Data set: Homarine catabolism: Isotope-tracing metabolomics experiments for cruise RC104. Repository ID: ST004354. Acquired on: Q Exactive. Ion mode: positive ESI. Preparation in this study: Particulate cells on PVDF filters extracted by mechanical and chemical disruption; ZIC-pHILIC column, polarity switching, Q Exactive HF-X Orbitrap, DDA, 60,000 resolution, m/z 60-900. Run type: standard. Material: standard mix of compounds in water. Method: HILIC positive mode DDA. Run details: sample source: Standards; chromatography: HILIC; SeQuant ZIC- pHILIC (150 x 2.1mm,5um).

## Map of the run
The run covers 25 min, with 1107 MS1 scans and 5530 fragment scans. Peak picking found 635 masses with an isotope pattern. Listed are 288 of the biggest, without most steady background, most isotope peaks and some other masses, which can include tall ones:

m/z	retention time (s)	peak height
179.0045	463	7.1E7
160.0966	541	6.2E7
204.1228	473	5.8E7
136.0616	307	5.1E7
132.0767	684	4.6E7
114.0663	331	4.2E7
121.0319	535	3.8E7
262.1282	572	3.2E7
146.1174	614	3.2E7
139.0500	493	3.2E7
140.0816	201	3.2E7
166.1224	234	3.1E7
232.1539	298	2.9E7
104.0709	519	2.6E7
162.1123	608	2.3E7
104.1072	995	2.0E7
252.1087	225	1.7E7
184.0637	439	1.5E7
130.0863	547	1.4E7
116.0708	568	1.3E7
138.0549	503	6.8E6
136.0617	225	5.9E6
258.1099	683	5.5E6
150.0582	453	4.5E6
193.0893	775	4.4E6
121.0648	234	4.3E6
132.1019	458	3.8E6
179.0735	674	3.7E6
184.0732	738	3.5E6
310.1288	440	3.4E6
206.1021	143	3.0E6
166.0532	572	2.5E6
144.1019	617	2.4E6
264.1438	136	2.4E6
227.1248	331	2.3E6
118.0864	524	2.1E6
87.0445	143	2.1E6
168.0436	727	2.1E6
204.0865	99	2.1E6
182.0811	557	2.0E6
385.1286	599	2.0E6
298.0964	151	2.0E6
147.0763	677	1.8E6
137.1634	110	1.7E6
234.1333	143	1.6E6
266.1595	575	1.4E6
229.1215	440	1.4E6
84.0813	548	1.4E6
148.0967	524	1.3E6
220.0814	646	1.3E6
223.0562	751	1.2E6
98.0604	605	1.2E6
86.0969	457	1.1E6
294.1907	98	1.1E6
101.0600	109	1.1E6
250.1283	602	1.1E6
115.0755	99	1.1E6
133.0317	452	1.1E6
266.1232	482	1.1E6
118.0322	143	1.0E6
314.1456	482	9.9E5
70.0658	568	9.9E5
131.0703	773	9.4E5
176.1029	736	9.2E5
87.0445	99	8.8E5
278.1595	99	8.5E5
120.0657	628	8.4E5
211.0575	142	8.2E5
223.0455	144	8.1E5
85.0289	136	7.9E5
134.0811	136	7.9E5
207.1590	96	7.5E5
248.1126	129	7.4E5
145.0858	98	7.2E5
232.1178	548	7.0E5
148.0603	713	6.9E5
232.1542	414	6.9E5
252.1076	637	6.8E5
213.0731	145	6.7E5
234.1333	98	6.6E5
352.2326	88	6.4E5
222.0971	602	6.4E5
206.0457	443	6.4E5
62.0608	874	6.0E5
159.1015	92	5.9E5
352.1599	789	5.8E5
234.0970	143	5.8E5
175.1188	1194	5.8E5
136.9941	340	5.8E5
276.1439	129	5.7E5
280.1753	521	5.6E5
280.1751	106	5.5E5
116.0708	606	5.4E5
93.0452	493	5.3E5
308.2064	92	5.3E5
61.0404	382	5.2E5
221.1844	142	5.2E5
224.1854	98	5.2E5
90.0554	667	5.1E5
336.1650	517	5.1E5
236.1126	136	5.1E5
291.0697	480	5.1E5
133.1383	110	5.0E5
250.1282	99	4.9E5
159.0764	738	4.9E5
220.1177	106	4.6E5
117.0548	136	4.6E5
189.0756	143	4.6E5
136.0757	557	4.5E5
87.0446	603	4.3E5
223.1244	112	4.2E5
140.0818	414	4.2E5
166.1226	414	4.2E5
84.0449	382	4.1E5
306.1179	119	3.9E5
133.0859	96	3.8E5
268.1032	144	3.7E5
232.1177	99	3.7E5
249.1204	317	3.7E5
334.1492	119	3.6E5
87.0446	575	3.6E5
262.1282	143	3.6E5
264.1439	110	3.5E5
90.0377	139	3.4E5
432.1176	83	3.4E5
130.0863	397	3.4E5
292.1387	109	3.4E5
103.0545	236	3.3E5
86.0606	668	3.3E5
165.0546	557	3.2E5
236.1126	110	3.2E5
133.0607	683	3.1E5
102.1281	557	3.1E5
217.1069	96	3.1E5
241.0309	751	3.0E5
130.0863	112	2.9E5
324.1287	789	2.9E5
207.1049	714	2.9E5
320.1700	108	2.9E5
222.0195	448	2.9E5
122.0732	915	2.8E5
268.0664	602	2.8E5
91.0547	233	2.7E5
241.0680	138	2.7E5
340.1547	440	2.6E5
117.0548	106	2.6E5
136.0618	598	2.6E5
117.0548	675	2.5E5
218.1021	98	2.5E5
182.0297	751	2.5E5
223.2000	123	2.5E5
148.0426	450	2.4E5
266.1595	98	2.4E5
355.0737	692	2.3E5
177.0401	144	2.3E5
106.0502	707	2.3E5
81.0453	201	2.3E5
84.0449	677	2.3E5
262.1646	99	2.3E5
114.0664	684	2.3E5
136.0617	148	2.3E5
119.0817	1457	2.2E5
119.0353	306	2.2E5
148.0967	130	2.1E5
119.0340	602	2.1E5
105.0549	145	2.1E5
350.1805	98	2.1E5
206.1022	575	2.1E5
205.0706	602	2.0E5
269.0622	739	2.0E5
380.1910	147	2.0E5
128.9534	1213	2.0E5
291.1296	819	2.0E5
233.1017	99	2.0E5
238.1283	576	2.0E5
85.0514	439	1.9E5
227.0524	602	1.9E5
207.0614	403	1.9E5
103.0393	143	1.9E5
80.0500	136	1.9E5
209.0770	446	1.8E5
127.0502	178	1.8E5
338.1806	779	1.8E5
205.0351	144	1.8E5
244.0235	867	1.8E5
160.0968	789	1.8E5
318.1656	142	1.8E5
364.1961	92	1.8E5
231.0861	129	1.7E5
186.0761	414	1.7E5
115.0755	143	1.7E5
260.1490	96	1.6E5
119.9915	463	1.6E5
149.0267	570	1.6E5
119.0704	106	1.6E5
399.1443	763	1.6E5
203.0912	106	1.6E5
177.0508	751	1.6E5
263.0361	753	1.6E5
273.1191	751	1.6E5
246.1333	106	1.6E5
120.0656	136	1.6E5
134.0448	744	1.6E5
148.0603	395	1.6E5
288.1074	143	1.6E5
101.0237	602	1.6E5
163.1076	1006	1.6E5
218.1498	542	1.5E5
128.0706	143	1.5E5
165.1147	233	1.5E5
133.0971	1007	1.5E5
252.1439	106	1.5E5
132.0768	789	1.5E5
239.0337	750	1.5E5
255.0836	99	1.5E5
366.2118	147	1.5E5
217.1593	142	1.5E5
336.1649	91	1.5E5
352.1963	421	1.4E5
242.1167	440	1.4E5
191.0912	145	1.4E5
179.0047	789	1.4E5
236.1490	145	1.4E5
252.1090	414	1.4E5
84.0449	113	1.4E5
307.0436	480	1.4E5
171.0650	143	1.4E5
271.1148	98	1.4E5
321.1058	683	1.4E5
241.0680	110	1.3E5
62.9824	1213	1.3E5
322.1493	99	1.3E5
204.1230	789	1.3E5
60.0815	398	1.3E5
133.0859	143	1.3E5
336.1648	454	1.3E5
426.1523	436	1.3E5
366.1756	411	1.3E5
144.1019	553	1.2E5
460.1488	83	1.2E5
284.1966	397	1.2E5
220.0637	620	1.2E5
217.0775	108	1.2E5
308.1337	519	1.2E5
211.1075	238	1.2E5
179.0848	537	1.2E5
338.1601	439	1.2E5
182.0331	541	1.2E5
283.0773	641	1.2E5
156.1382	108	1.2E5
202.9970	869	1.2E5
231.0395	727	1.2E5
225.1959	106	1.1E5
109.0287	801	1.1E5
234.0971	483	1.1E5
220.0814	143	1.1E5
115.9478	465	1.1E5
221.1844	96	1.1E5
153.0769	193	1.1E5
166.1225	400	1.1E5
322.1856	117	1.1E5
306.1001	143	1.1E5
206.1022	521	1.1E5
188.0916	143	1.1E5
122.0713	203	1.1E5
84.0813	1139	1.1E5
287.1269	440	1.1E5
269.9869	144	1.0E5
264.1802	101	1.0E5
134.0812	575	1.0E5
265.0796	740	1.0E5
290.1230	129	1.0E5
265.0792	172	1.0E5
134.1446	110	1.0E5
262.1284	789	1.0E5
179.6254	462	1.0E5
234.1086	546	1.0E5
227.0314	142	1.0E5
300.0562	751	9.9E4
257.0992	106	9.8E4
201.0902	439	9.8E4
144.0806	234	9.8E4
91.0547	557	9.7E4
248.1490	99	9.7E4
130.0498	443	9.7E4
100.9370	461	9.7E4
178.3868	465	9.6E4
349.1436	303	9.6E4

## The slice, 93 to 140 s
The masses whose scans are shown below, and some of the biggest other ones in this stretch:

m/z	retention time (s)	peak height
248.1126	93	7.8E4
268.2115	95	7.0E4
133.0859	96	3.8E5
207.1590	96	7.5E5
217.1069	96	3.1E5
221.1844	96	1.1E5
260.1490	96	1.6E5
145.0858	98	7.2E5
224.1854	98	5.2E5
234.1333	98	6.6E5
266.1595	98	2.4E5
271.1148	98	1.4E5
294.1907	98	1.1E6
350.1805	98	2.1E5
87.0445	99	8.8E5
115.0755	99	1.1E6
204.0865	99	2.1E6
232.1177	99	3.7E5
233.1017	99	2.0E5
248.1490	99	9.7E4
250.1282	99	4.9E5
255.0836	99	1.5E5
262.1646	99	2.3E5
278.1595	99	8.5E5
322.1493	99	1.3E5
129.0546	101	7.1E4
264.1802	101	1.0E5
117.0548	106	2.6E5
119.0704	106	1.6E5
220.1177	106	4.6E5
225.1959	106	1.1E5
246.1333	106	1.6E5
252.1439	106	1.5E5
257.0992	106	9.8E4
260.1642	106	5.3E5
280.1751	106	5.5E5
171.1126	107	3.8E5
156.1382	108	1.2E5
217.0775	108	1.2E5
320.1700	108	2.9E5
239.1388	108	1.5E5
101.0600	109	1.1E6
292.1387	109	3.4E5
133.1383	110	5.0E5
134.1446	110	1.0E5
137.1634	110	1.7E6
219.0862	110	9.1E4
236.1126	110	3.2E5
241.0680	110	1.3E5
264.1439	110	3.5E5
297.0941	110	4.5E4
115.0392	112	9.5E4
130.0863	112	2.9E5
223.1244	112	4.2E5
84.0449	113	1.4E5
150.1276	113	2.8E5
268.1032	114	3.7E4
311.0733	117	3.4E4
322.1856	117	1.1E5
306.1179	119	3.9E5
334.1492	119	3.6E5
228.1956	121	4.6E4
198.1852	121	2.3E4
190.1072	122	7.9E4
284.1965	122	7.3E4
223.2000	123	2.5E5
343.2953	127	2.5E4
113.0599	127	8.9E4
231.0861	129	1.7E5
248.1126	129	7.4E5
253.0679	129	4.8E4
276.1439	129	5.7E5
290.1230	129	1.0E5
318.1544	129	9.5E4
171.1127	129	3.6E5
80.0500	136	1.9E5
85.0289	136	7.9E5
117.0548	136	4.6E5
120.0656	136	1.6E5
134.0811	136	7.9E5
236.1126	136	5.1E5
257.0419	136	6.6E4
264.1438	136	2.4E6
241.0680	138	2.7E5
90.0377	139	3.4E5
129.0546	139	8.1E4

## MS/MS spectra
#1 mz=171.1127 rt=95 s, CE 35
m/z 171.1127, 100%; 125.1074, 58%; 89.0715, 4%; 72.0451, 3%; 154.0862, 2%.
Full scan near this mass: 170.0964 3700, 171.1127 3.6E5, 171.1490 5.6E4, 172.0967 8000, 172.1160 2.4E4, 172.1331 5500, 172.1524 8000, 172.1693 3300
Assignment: C8H15N2O2+; most likely C8H14N2O2 as [M+H]+. No structure assigned. Class: Carboxylic acids and derivatives.
Fragment ions: 171.1127: C8H15N2O2+ precursor; 125.1074: C7H13N2+; 89.0715: C3H9N2O+; 72.0451: C3H6NO+

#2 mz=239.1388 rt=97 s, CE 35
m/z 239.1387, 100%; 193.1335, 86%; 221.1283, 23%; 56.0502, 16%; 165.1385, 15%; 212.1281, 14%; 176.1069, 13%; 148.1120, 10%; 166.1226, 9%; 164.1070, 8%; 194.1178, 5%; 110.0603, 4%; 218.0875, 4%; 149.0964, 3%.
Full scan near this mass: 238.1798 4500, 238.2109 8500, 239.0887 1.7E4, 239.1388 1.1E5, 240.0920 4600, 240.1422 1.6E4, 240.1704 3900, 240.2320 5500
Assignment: Ion formula C12H19N2O3+; adduct and structure open.
Fragment ions: 239.1387: C12H19N2O3+ precursor; 221.1283: C12H17N2O2+; 212.1281: C11H18NO3+; 194.1178: C11H16NO2+; 193.1335: C11H17N2O+; 176.1069: C11H14NO+; 166.1226: C10H16NO+; 165.1385: C10H17N2+; 164.1070: C10H14NO+; 149.0964: C10H13O+; 148.1120: C10H14N+; 110.0603: C6H8NO+; 56.0502: C3H6N+
Ranked candidates for C12H18N2O3 [M+H]+: O=C(O)C1C2CNCC(C2)C2CCCC(=O)N21 (0.04); 2-amino-6-(2-formyl-5-methylpyrrol-1-yl)hexanoic acid, Cc1ccc(C=O)n1CCCCC(N)C(=O)O (in silico) (0.04); O=C(O)C1CC2(CN1)CC1(CCCC1)NC2=O (0.03); something else (0.89)

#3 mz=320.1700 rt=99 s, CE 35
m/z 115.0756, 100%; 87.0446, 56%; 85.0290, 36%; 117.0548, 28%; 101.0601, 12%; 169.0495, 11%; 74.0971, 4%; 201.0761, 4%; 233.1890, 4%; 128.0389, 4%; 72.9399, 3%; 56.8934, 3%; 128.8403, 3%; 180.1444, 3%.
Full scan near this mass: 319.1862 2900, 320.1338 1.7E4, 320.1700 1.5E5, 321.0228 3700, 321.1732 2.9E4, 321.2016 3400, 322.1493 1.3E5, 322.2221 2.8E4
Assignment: Ion formula C14H26NO7+; adduct and structure open.
Fragment ions: 169.0495: C8H9O4+; 117.0548: C5H9O3+; 115.0756: C6H11O2+; 101.0601: C5H9O2+; 87.0446: C4H7O2+; 85.0290: C4H5O2+

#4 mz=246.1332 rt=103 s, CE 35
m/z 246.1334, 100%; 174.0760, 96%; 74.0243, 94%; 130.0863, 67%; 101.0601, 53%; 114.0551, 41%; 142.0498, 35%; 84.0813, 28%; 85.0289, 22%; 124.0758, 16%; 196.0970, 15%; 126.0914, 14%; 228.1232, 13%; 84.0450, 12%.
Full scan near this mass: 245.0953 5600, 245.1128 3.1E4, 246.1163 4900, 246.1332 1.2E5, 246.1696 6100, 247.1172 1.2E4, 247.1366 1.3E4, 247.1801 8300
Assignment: C11H20NO5+; most likely C11H19NO5 as [M+H]+. No structure assigned.
Fragment ions: 246.1334: C11H20NO5+ precursor; 228.1232: C11H18NO4+; 196.0970: C10H14NO3+; 174.0760: C7H12NO4+; 142.0498: C6H8NO3+; 130.0863: C6H12NO2+; 126.0914: C7H12NO+; 124.0758: C7H10NO+; 114.0551: C5H8NO2+; 101.0601: C5H9O2+; 85.0289: C4H5O2+; 84.0813: C5H10N+; 84.0450: C4H6NO+; 74.0243: C2H4NO2+

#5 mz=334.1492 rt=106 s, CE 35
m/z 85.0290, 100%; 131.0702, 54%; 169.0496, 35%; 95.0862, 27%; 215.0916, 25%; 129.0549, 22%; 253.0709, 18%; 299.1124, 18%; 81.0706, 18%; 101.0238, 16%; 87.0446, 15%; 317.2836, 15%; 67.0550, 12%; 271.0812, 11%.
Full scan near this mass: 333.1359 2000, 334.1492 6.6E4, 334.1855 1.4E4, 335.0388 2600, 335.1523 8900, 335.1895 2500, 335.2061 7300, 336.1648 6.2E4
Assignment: Best ion formula, uncertain: C14H24NO8+.
Fragment ions: 271.0812: C12H15O7+; 253.0709: C12H13O6+; 215.0916: C10H15O5+; 169.0496: C8H9O4+; 131.0702: C6H11O3+; 129.0549: C6H9O3+; 101.0238: C4H5O3+; 95.0862: C7H11+; 87.0446: C4H7O2+; 85.0290: C4H5O2+; 81.0706: C6H9+; 67.0550: C5H7+

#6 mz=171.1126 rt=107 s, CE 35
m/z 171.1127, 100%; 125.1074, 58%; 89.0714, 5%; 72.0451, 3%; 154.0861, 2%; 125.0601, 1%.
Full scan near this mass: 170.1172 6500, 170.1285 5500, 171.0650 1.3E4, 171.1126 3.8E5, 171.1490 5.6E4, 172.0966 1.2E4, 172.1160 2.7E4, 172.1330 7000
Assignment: C8H15N2O2+; most likely C8H14N2O2 as [M+H]+. No structure assigned.
Fragment ions: 171.1127: C8H15N2O2+ precursor; 125.1074: C7H13N2+; 89.0714: C3H9N2O+; 72.0451: C3H6NO+

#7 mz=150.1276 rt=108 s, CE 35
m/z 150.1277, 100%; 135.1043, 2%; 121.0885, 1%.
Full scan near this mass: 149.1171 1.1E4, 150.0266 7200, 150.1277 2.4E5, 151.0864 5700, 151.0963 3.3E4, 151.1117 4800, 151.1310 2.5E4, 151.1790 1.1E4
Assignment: Ion formula C10H16N+; adduct and structure open.
Fragment ions: 150.1277: C10H16N+ precursor; 135.1043: C9H13N+•; 121.0885: C8H11N+•

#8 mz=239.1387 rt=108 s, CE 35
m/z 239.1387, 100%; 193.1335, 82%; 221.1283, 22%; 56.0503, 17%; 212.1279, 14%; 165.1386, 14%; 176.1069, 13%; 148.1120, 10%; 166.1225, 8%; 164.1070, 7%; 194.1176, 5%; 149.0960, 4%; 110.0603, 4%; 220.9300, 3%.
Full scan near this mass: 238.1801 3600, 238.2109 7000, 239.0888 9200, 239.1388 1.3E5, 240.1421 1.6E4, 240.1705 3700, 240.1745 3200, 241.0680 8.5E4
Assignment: Ion formula C12H19N2O3+; adduct and structure open.
Fragment ions: 239.1387: C12H19N2O3+ precursor; 221.1283: C12H17N2O2+; 212.1279: C11H18NO3+; 194.1176: C11H16NO2+; 193.1335: C11H17N2O+; 176.1069: C11H14NO+; 166.1225: C10H16NO+; 165.1386: C10H17N2+; 164.1070: C10H14NO+; 149.0960: C10H13O+; 148.1120: C10H14N+; 110.0603: C6H8NO+; 56.0503: C3H6N+
Ranked candidates for C12H18N2O3 [M+H]+: O=C(O)C1C2CNCC(C2)C2CCCC(=O)N21 (0.04); 2-amino-6-(2-formyl-5-methylpyrrol-1-yl)hexanoic acid, Cc1ccc(C=O)n1CCCCC(N)C(=O)O (in silico) (0.04); O=C(O)C1CC2(CN1)CC1(CCCC1)NC2=O (0.03); something else (0.89)

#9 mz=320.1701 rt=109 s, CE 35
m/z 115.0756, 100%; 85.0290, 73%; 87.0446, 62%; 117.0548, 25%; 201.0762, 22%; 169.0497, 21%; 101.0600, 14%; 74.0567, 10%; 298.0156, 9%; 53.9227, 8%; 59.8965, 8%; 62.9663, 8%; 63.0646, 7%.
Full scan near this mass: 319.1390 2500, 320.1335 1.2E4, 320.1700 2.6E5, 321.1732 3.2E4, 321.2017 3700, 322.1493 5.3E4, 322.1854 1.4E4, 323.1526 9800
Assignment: Ion formula C14H26NO7+; adduct and structure open.
Fragment ions: 201.0762: C9H13O5+; 169.0497: C8H9O4+; 117.0548: C5H9O3+; 115.0756: C6H11O2+; 101.0600: C5H9O2+; 87.0446: C4H7O2+; 85.0290: C4H5O2+

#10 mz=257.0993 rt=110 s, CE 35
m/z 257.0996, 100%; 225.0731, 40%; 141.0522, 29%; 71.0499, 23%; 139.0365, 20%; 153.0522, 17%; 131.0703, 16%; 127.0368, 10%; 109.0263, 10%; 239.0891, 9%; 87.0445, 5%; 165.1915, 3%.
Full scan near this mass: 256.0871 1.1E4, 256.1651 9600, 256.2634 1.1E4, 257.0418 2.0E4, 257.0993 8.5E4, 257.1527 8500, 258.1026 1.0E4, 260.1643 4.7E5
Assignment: Neutral losses: H2O to 239.0891, CH4O to 225.0731. Fragments with one fitting formula: 131.0703 C6H11O3+, 87.0445 C4H7O2+, 71.0499 C4H7O+.

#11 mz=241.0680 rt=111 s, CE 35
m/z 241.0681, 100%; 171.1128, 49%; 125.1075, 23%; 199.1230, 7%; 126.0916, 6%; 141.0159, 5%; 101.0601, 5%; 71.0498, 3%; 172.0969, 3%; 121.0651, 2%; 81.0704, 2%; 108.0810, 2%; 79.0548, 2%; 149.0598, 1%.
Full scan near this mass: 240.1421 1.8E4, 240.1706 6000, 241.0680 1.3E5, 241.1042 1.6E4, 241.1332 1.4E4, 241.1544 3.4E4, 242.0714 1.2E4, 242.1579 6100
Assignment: Ion formula C9H14NaO6+; adduct and structure open. Another ion of the same compound would help confirm this.

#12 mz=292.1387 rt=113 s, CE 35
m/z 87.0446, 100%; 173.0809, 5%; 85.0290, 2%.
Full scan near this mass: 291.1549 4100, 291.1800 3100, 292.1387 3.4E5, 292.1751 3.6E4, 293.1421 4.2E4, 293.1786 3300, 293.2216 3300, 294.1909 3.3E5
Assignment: Best ion formula, uncertain: C12H22NO7+.
Fragment ions: 173.0809: C8H13O4+; 87.0446: C4H7O2+

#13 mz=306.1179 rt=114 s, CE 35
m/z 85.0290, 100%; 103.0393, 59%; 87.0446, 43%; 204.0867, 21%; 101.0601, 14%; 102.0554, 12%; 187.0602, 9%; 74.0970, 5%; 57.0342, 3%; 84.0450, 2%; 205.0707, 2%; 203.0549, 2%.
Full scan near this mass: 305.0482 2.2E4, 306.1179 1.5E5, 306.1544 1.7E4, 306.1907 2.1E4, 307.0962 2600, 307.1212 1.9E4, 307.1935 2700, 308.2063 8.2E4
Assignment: Ion formula C12H20NO8+; adduct and structure open.
Fragment ions: 204.0867: C8H14NO5+; 187.0602: C8H11O5+; 103.0393: C4H7O3+; 101.0601: C5H9O2+; 87.0446: C4H7O2+; 85.0290: C4H5O2+

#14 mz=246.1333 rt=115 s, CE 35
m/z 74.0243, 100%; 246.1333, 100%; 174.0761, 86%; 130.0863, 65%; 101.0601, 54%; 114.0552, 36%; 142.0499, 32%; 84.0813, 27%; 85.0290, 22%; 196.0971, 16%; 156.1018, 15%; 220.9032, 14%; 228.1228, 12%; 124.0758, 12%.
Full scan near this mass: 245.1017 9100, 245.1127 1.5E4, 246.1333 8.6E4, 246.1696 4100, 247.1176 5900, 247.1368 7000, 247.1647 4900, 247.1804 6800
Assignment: C11H20NO5+; most likely C11H19NO5 as [M+H]+. No structure assigned.
Fragment ions: 246.1333: C11H20NO5+ precursor; 228.1228: C11H18NO4+; 196.0971: C10H14NO3+; 174.0761: C7H12NO4+; 156.1018: C8H14NO2+; 142.0499: C6H8NO3+; 130.0863: C6H12NO2+; 124.0758: C7H10NO+; 114.0552: C5H8NO2+; 101.0601: C5H9O2+; 85.0290: C4H5O2+; 84.0813: C5H10N+; 74.0243: C2H4NO2+

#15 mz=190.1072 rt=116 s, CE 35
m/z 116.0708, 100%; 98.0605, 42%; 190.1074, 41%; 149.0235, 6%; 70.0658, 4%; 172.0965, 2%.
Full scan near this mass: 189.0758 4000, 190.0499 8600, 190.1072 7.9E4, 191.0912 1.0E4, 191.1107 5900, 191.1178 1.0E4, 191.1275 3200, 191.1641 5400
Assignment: Ion formula C8H16NO4+; adduct and structure open. Class: Carboxylic acids and derivatives.
Fragment ions: 190.1074: C8H16NO4+ precursor; 116.0708: C5H10NO2+; 98.0605: C5H8NO+

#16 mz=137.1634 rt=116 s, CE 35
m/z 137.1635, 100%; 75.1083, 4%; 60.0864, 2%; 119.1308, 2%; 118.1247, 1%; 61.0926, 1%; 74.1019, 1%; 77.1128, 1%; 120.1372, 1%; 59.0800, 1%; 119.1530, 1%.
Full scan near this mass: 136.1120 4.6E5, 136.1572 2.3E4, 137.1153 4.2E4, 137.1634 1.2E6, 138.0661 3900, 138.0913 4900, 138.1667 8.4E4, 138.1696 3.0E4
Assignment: Neutral losses: NH3 to 120.1372, H2O to 119.1530.

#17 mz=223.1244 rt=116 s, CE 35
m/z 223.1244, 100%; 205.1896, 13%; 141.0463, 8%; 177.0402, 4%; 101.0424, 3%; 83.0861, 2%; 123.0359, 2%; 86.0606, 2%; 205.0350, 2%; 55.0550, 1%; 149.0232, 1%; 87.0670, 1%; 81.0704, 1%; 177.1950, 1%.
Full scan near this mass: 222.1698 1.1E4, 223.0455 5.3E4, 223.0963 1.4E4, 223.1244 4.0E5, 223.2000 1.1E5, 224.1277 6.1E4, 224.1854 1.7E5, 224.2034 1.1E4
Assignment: Fragments with one fitting formula: 86.0606 C4H8NO+, 83.0861 C6H11+, 81.0704 C6H9+.

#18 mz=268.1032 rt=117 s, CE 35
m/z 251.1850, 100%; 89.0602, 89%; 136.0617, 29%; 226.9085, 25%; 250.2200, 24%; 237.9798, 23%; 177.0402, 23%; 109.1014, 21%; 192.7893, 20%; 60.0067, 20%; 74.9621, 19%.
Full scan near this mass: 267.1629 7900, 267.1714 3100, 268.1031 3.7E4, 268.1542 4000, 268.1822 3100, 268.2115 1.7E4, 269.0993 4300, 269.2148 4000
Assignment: Neutral losses: C3H9NO2 to 177.0402, C5H8O4 to 136.0617. Fragments with one fitting formula: 136.0617 C5H6N5+, 89.0602 C4H9O2+.

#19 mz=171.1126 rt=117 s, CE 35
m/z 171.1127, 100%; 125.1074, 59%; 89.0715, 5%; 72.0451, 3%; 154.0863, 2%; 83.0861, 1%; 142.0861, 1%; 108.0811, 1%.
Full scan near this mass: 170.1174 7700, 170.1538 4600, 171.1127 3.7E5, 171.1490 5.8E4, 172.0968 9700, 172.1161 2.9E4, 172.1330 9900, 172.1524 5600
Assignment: C8H15N2O2+; most likely C8H14N2O2 as [M+H]+. No structure assigned.
Fragment ions: 171.1127: C8H15N2O2+ precursor; 125.1074: C7H13N2+; 89.0715: C3H9N2O+; 72.0451: C3H6NO+

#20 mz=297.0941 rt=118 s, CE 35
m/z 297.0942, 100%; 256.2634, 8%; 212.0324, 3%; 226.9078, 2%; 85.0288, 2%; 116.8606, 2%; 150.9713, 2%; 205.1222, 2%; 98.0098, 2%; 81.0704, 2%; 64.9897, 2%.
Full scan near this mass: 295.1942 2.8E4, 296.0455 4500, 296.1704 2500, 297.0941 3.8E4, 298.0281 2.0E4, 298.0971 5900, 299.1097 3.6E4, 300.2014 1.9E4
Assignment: Fragments with one fitting formula: 85.0288 C4H5O2+, 81.0704 C6H9+.

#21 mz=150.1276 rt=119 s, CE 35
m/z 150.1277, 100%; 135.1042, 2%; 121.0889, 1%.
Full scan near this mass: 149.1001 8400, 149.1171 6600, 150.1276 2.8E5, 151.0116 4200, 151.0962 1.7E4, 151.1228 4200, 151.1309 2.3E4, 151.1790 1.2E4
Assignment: Ion formula C10H16N+; adduct and structure open.
Fragment ions: 150.1277: C10H16N+ precursor; 135.1042: C9H13N+•; 121.0889: C8H11N+•

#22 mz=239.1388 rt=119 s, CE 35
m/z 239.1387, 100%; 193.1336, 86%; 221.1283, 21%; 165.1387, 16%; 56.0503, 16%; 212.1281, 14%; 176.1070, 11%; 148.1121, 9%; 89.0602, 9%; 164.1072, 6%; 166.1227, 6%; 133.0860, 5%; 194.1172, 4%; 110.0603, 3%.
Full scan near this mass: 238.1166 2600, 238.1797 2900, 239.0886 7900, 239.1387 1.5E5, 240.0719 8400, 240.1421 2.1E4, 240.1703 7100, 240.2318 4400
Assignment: Ion formula C12H19N2O3+; adduct and structure open.
Fragment ions: 239.1387: C12H19N2O3+ precursor; 221.1283: C12H17N2O2+; 212.1281: C11H18NO3+; 194.1172: C11H16NO2+; 193.1336: C11H17N2O+; 176.1070: C11H14NO+; 166.1227: C10H16NO+; 165.1387: C10H17N2+; 164.1072: C10H14NO+; 148.1121: C10H14N+; 56.0503: C3H6N+

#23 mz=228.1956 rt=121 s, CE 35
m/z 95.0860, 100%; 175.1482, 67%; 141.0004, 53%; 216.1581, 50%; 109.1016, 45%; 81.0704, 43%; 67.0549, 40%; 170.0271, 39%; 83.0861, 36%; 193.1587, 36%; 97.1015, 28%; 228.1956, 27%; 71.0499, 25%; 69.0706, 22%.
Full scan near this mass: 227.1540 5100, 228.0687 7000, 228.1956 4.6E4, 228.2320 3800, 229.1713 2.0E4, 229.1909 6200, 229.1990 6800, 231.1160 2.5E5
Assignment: Ion formula C13H26NO2+; adduct and structure open.
Fragment ions: 228.1956: C13H26NO2+ precursor; 193.1587: C13H21O+; 175.1482: C13H19+; 109.1016: C8H13+; 97.1015: C7H13+; 95.0860: C7H11+; 83.0861: C6H11+; 81.0704: C6H9+; 71.0499: C4H7O+; 69.0706: C5H9+; 67.0549: C5H7+

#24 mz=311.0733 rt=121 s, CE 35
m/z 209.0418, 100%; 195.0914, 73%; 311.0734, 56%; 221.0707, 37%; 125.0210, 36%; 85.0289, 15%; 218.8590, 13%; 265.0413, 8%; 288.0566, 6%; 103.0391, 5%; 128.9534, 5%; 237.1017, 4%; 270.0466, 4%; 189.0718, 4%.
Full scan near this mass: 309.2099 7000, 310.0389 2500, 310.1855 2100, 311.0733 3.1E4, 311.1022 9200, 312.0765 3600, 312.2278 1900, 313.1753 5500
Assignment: Best ion formula, uncertain: C12H16NaO8+.
Fragment ions: 311.0734: C12H16NaO8+ precursor; 209.0418: C8H10NaO5+; 125.0210: C4H6NaO3+; 103.0391: C4H7O3+; 85.0289: C4H5O2+

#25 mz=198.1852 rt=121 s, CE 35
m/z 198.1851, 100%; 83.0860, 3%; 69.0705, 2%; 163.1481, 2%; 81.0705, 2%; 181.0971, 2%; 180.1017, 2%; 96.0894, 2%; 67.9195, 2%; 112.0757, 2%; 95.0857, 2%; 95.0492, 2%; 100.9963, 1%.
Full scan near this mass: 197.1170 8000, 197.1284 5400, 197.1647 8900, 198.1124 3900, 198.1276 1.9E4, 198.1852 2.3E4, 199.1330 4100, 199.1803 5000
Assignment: Ion formula C12H24NO+; adduct and structure open.
Fragment ions: 198.1851: C12H24NO+ precursor; 163.1481: C12H19+; 112.0757: C6H10NO+; 95.0857: C7H11+; 95.0492: C6H7O+; 83.0860: C6H11+; 81.0705: C6H9+; 69.0705: C5H9+
Ranked candidates for C12H23NO [M+H]+: Azacyclotridecan-2-one, O=C1CCCCCCCCCCCN1 (0.23); CC1CC(C)(C)NC2CCC(O)CC12 (0.05); something else (0.72)

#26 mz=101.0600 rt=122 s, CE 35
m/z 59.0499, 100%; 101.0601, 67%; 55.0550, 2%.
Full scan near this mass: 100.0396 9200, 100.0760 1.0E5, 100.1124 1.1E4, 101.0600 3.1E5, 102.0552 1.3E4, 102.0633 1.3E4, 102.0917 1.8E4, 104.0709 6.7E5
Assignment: Ion formula C5H9O2+; adduct and structure open.
Fragment ions: 101.0601: C5H9O2+ precursor; 59.0499: C3H7O+
Ranked candidates for C5H8O2 [M+H]+: Allyl acetate, C=CCOC(C)=O (0.33); CCC(=O)C(C)=O (0.13); 3-propyloxiran-2-one, CCCC1OC1=O (0.04); something else (0.50)

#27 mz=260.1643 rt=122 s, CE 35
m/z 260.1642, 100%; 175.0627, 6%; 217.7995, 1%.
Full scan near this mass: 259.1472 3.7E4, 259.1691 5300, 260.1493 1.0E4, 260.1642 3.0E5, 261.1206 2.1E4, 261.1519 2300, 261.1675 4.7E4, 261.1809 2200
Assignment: Tentatively 2-heptyl-3-hydroxy-4(1H)-Quinolone, CCCCCCCc1nc2ccccc2c(O)c1O (C16H21NO2, [M+H]+). This scan alone may not settle the call.
Fragment ions: 260.1642: C16H22NO2+ precursor; 175.0627: C10H9NO2+•
Ranked candidates for C16H21NO2 [M+H]+: 2-heptyl-3-hydroxy-4(1H)-Quinolone, CCCCCCCc1nc2ccccc2c(O)c1O (0.62); something else (0.38)

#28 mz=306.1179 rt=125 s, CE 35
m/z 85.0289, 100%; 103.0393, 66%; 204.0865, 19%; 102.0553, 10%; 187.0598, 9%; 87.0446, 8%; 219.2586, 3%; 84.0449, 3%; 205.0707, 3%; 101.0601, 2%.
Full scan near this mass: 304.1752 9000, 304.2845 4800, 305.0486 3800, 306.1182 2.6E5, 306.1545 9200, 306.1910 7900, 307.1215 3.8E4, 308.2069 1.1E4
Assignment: Ion formula C12H20NO8+; adduct and structure open.
Fragment ions: 204.0865: C8H14NO5+; 187.0598: C8H11O5+; 103.0393: C4H7O3+; 87.0446: C4H7O2+; 85.0289: C4H5O2+

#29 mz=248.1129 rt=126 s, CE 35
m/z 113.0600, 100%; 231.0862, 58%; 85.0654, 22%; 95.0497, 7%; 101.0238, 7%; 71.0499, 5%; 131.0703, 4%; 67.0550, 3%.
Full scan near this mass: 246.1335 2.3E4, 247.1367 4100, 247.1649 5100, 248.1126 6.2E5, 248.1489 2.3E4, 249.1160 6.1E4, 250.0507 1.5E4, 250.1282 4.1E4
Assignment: C10H18NO6+; most likely C10H14O6 as [M+NH4]+. No structure assigned.
Fragment ions: 231.0862: C10H15O6+; 113.0600: C6H9O2+; 101.0238: C4H5O3+; 95.0497: C6H7O+; 85.0654: C5H9O+; 71.0499: C4H7O+

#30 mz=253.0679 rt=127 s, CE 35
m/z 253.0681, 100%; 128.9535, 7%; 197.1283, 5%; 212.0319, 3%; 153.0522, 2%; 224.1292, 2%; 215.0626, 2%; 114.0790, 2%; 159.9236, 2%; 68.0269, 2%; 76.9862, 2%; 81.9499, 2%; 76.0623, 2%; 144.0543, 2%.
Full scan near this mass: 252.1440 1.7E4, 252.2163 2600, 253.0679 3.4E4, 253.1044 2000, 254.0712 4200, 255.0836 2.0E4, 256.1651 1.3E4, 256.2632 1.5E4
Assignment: Elutes with scan 29, and together they fit one molecule, C10H14O6, as [M+NH4]+ there and [M+Na]+ here. That would make the ion C10H14NaO6+.

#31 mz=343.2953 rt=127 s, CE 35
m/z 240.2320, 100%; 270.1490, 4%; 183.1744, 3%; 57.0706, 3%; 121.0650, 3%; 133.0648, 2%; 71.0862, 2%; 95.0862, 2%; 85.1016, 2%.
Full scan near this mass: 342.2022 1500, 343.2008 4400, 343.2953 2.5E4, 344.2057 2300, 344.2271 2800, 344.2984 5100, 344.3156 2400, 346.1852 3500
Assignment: Ion formula C19H39N2O3+; adduct and structure open.
Fragment ions: 240.2320: C15H30NO+

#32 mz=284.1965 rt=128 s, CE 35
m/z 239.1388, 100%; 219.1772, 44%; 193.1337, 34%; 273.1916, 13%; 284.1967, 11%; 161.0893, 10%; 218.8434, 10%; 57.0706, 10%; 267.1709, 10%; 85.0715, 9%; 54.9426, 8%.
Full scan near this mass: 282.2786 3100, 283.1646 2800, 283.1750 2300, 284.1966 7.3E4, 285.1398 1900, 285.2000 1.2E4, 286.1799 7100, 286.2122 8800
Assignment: Ion formula C14H26N3O3+; adduct and structure open. Another ion of the same compound would help confirm this.
Fragment ions: 284.1967: C14H26N3O3+ precursor; 267.1709: C14H23N2O3+; 239.1388: C12H19N2O3+; 193.1337: C11H17N2O+; 57.0706: C4H9+

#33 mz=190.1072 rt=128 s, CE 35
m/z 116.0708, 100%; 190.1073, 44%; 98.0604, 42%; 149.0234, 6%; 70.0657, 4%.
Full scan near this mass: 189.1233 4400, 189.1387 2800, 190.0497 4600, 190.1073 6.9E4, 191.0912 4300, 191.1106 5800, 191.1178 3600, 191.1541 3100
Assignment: Ion formula C8H16NO4+; adduct and structure open.
Fragment ions: 190.1073: C8H16NO4+ precursor; 116.0708: C5H10NO2+; 98.0604: C5H8NO+; 70.0657: C4H8N+

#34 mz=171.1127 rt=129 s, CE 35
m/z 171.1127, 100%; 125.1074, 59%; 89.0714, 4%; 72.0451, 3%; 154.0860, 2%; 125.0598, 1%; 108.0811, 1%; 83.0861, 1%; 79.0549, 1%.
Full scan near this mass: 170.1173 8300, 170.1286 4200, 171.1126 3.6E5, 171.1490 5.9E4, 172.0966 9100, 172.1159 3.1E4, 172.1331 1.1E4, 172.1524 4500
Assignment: C8H15N2O2+; most likely C8H14N2O2 as [M+H]+. No structure assigned. Class: Carboxylic acids and derivatives.
Fragment ions: 171.1127: C8H15N2O2+ precursor; 125.1074: C7H13N2+; 89.0714: C3H9N2O+; 72.0451: C3H6NO+

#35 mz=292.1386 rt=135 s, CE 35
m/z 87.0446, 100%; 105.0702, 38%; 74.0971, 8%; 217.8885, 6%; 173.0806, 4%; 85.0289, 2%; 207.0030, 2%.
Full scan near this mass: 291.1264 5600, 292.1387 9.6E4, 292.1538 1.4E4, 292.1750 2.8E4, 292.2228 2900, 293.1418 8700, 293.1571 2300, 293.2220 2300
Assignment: Best ion formula, uncertain: C12H22NO7+.
Fragment ions: 105.0702: C8H9+; 87.0446: C4H7O2+

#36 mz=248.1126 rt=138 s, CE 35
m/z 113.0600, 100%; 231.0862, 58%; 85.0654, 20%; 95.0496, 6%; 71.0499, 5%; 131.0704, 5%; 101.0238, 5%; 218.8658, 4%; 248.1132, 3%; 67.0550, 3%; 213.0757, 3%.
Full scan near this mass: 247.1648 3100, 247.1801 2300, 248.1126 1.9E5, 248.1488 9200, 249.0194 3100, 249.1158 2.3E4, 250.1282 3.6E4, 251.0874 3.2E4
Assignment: C10H18NO6+; most likely C10H14O6 as [M+NH4]+. No structure assigned.
Fragment ions: 248.1132: C10H18NO6+ precursor; 231.0862: C10H15O6+; 131.0704: C6H11O3+; 113.0600: C6H9O2+; 101.0238: C4H5O3+; 95.0496: C6H7O+; 85.0654: C5H9O+; 71.0499: C4H7O+

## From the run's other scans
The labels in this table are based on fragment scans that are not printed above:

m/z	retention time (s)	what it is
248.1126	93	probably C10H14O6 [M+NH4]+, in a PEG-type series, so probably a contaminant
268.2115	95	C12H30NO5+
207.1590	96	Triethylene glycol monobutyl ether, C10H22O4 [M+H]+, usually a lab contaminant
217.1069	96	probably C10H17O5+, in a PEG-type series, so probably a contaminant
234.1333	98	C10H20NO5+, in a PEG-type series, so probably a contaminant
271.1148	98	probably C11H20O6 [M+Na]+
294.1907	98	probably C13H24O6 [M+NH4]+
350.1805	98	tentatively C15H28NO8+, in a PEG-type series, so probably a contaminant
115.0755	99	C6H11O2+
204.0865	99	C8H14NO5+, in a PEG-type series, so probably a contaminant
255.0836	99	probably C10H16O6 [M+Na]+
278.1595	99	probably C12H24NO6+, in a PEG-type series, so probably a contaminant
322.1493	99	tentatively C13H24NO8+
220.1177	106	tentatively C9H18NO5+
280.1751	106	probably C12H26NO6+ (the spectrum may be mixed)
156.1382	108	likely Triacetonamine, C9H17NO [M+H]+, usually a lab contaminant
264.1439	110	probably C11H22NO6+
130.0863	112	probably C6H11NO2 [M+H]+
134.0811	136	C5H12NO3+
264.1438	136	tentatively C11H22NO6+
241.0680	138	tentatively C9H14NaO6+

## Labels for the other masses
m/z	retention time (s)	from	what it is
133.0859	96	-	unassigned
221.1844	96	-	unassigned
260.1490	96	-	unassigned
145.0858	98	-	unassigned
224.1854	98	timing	probably [M+NH4]+ of the molecule that gives 207.1590 (Triethylene glycol monobutyl ether), usually a lab contaminant
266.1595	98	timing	probably [M+NH4]+ of the molecule that gives 271.1148 (C11H20O6)
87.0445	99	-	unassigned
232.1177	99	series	probably a PEG-type polymer or detergent, in a series with steps of C2H4O
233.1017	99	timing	probably [M+H]+ of the molecule that gives 255.0836 (C10H16O6)
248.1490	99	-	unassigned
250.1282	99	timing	probably [M+NH4]+ of the molecule that gives 255.0836 (C10H16O6)
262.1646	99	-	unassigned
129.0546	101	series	probably a PEG-type polymer or detergent, in a series with steps of C2H4O
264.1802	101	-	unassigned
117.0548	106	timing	probably an in-source fragment of the molecule that gives 320.1700 (C14H26NO7+), in a PEG-type series, so probably a contaminant
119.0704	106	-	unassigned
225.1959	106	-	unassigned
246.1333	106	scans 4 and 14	probably C11H19NO5 [M+H]+
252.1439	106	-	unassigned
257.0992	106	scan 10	unassigned
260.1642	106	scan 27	tentatively 2-heptyl-3-hydroxy-4(1H)-Quinolone, C16H21NO2 [M+H]+
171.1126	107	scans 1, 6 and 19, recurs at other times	probably C8H14N2O2 [M+H]+ (perhaps background, or a peak's tail)
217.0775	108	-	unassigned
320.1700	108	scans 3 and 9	C14H26NO7+, in a PEG-type series, so probably a contaminant
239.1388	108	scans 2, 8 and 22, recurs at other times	C12H19N2O3+ (perhaps background, or a peak's tail)
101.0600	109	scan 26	C5H9O2+
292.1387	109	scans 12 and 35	tentatively C12H22NO7+, in a PEG-type series, so probably a contaminant
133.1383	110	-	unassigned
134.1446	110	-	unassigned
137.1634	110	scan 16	unassigned
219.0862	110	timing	probably [M+H]+ of the molecule that gives 241.0680 (C9H14O6)
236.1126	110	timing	probably [M+NH4]+ of the molecule that gives 241.0680 (C9H14O6)
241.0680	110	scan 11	probably C9H14NaO6+, which with 219.0862 and 236.1126 fits [M+Na]+ of C9H14O6
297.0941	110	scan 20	unassigned
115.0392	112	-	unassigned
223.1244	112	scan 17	unassigned
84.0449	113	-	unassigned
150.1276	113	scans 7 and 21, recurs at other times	C10H16N+ (perhaps background, or a peak's tail)
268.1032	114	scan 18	unassigned
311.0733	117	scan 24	tentatively C12H16NaO8+
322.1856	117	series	probably a PEG-type polymer or detergent, in a series with steps of C2H4O
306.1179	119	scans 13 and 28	C12H20NO8+
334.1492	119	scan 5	tentatively C14H24NO8+
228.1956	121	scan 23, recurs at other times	C13H26NO2+ (perhaps background, or a peak's tail)
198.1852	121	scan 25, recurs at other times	C12H24NO+ (perhaps background, or a peak's tail)
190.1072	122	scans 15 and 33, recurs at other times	C8H16NO4+ (perhaps background, or a peak's tail)
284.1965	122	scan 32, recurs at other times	probably C14H26N3O3+ (perhaps background, or a peak's tail)
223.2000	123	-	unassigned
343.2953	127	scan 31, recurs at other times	C19H39N2O3+ (perhaps background, or a peak's tail)
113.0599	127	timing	probably an in-source fragment of the molecule that gives 248.1126 (C10H14O6), in a PEG-type series, so probably a contaminant
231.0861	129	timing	probably [M+H]+ of the molecule that gives 248.1126 (C10H14O6), in a PEG-type series, so probably a contaminant
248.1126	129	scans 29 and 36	probably C10H14O6 [M+NH4]+, in a PEG-type series, so probably a contaminant
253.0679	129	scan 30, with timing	probably [M+Na]+ of the molecule that gives 248.1126 (C10H14O6), in a PEG-type series, so probably a contaminant
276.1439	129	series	probably a PEG-type polymer or detergent, in a series with steps of C2H4O
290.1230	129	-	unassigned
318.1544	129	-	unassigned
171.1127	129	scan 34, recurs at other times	probably C8H14N2O2 [M+H]+ (perhaps background, or a peak's tail)
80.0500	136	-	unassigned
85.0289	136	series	probably a PEG-type polymer or detergent, in a series with steps of C2H4O
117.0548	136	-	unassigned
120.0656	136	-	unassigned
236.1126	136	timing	probably [M+NH4]+ of the molecule that gives 241.0680 (tentatively C9H14O6)
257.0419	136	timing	probably [M+K]+ of the molecule that gives 241.0680 (tentatively C9H14O6)
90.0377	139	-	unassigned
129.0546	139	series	probably a PEG-type polymer or detergent, in a series with steps of C2H4O

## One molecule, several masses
- At 96 s, 2 masses probably come from one molecule, Triethylene glycol monobutyl ether (C10H22O4), usually a lab contaminant: 207.1590 [M+H]+ and 224.1854 [M+NH4]+.
- At 98 s, 2 masses probably come from one molecule, C11H20O6: 271.1148 [M+Na]+ and 266.1595 [M+NH4]+.
- At 99 s, 3 masses probably come from one molecule, C10H16O6: 255.0836 [M+Na]+, 233.1017 [M+H]+ and 250.1282 [M+NH4]+.
- At 110 s, 3 masses probably come from one molecule, C9H14O6: 241.0680 [M+Na]+, 219.0862 [M+H]+ and 236.1126 [M+NH4]+.
- At 129 s, 4 masses probably come from one molecule, C10H14O6, in a PEG-type series, so probably a contaminant: 248.1126 [M+NH4]+, 231.0861 [M+H]+, 253.0679 [M+Na]+ and 113.0599 fragment.
- At 138 s, 3 masses probably come from one molecule, C9H14O6: 241.0680 [M+Na]+, 236.1126 [M+NH4]+ and 257.0419 [M+K]+.